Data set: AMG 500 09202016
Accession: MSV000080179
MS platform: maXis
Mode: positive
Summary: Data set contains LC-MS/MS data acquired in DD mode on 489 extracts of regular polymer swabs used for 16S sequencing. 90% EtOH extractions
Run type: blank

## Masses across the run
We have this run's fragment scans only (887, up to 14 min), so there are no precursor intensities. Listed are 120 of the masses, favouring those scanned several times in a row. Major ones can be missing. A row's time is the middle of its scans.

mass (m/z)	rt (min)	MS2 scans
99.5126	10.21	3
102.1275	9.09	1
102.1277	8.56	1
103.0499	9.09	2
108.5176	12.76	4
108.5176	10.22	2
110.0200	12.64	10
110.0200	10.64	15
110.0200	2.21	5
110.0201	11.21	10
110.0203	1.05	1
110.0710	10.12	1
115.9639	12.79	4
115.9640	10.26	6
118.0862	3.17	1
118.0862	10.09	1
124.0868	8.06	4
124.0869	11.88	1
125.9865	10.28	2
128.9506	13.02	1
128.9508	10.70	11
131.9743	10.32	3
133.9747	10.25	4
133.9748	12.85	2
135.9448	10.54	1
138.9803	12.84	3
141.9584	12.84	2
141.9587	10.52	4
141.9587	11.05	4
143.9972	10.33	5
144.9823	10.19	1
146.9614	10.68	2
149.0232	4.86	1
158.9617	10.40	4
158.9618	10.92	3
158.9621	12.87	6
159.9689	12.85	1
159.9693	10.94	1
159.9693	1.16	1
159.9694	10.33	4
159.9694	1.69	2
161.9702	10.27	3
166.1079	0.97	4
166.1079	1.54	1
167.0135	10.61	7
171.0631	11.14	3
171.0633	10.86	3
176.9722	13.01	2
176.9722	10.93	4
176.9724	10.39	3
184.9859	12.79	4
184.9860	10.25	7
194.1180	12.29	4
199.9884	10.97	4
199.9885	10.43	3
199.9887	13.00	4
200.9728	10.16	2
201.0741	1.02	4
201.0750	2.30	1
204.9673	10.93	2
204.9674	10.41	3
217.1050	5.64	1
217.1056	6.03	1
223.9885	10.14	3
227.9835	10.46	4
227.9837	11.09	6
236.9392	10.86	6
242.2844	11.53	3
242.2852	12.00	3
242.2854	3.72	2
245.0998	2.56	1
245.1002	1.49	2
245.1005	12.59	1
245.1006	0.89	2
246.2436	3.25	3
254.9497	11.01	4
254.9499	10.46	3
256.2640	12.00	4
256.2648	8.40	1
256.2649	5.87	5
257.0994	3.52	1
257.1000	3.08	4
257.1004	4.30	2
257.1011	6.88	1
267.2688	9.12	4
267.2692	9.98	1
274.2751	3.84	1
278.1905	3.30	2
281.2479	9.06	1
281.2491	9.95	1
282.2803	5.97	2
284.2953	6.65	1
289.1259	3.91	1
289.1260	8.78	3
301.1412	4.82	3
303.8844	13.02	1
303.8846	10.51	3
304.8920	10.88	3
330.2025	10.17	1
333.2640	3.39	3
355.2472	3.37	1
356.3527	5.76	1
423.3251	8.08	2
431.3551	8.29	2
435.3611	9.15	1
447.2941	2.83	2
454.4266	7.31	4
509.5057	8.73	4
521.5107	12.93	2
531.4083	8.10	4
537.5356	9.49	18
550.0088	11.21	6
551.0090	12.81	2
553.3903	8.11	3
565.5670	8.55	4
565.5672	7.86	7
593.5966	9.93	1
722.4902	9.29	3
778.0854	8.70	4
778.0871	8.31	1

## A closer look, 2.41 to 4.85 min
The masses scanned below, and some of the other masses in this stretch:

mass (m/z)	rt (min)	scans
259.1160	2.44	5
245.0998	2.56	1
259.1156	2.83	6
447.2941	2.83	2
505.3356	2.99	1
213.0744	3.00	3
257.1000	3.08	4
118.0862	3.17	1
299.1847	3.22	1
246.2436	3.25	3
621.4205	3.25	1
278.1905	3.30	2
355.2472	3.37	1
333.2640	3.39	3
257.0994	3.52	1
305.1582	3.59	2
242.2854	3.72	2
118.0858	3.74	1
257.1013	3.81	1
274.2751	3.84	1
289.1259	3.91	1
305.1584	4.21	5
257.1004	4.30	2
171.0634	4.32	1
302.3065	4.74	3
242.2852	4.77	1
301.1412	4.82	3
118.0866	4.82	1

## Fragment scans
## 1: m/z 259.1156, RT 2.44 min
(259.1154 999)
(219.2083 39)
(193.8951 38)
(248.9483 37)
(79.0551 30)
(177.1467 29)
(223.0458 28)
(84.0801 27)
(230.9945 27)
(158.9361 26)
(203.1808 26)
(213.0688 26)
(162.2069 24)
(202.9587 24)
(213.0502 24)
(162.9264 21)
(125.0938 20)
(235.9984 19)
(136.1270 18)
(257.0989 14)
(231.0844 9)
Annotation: Losses from the precursor: C2H4 to 231.0844. No confident formula. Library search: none.

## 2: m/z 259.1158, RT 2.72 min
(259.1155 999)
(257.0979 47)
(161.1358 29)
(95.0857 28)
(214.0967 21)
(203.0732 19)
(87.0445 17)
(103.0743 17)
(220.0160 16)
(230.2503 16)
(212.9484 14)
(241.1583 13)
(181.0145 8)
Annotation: No confident formula. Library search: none.

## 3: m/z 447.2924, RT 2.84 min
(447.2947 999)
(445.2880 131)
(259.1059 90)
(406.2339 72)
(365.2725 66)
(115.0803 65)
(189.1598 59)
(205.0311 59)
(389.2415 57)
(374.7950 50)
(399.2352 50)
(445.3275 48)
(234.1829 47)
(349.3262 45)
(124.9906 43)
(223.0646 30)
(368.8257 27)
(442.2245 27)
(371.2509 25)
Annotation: Ion formula C21H44NaO8+; adduct and structure open. Another ion of the same compound would help confirm this.

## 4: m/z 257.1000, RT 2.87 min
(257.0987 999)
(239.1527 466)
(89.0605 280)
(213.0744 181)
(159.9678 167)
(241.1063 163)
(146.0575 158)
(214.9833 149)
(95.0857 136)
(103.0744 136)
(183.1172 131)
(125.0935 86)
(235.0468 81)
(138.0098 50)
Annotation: No confident formula. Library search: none.

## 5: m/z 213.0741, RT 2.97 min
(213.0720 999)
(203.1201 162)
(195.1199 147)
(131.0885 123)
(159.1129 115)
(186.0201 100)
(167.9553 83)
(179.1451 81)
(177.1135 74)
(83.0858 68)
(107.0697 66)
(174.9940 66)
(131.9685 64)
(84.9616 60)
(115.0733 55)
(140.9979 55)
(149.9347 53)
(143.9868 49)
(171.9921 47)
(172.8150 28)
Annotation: No confident formula. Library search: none.

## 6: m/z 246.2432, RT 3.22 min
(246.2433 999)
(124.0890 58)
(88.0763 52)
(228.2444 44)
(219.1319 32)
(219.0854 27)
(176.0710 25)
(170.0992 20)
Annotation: Tentative composition C14H32NO2+.

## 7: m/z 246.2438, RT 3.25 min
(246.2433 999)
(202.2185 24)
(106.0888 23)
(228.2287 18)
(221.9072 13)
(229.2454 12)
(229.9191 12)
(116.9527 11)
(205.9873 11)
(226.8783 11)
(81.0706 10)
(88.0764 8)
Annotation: Tentative composition C14H32NO2+.

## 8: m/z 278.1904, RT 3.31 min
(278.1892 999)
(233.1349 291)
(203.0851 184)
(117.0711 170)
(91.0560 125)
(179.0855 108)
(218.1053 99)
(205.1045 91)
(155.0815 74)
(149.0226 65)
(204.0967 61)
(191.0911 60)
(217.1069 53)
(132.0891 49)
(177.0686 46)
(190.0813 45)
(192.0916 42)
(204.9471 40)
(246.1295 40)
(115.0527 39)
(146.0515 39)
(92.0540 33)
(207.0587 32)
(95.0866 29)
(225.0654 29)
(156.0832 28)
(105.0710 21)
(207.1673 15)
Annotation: Fragments: 179.0855 C14H11+, 177.0686 C14H9+. Ion formula C20H24N+; adduct and structure open.

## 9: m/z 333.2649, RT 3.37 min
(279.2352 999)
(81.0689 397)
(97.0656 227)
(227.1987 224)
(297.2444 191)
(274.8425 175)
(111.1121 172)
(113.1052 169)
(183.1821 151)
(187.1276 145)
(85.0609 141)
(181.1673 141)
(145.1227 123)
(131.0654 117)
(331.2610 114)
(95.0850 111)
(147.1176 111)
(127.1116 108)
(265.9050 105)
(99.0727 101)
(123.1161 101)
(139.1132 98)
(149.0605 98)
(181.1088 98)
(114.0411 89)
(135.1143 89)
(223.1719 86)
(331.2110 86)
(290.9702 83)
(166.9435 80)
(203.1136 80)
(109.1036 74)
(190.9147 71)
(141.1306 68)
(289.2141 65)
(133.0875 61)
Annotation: Losses from the precursor: 2 H2O to 297.2444. Ion formula C18H37O5+; adduct and structure open. This scan alone may not settle the call.

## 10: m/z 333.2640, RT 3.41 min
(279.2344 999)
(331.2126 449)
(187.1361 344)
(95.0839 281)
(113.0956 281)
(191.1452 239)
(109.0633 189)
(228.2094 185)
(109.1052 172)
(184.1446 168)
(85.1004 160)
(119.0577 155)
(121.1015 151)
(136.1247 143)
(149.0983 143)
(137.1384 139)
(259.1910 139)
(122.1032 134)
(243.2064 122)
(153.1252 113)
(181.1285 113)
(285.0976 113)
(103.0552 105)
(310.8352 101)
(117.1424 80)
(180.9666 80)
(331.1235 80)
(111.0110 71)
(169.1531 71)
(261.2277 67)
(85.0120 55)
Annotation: Tentative composition C18H37O5+. This scan alone may not settle the call. Some main peaks are unassigned, so the spectrum may be mixed.

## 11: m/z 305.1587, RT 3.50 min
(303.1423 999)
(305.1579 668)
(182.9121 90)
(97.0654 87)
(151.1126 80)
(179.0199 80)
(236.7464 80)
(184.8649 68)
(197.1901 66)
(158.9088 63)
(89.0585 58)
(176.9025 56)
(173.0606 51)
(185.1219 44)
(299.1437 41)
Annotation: Tentative formulas, best first: C14H25O7+, score 0.30. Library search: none.

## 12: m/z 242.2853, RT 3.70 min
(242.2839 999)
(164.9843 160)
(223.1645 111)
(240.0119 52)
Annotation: Tentative composition C16H36N+.

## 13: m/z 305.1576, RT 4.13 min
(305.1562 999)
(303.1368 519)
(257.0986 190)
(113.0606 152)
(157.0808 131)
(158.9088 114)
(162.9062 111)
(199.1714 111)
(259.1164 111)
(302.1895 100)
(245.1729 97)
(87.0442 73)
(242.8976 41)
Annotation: Losses from the precursor: C2H6O to 259.1164. No confident formula. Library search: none.

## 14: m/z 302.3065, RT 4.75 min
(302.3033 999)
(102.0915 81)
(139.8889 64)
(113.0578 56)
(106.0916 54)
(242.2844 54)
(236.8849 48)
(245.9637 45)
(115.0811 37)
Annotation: Losses from the precursor: C2H4O2 to 242.2844. Tentative composition C18H40NO2+.

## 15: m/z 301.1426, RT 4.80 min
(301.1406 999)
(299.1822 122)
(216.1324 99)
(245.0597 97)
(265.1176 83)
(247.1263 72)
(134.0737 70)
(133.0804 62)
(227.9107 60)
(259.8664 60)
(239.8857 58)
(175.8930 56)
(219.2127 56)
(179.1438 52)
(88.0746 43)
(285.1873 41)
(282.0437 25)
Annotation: Tentative composition C16H22NaO4+. This scan alone may not settle the call.

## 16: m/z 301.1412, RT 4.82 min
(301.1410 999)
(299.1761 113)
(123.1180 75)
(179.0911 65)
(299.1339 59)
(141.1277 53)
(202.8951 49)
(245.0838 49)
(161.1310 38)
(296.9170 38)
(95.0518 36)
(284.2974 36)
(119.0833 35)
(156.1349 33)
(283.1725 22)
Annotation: Tentative composition C16H22NaO4+. This scan alone may not settle the call.

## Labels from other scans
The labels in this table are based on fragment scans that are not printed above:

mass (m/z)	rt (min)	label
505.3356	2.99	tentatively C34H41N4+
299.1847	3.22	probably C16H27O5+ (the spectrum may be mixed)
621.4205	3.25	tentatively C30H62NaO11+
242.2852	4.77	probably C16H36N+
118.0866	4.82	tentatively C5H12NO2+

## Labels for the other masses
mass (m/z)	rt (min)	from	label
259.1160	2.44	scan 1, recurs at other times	unknown (perhaps background, or a peak's tail)
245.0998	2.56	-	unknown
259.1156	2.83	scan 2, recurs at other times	unknown (perhaps background, or a peak's tail)
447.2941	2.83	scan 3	probably C21H44NaO8+
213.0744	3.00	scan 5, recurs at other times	unknown (perhaps background, or a peak's tail)
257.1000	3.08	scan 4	unknown
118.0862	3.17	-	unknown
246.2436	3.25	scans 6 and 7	tentatively C14H32NO2+
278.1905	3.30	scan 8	probably C20H24N+
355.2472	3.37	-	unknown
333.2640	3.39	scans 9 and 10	probably C18H37O5+
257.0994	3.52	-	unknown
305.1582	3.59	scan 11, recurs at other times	unknown (perhaps background, or a peak's tail)
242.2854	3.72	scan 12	tentatively C16H36N+
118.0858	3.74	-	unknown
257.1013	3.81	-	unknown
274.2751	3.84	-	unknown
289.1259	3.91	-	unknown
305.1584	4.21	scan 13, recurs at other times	unknown (perhaps background, or a peak's tail)
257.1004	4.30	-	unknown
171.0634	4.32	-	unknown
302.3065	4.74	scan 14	tentatively C18H40NO2+
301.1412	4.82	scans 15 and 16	tentatively C16H22NaO4+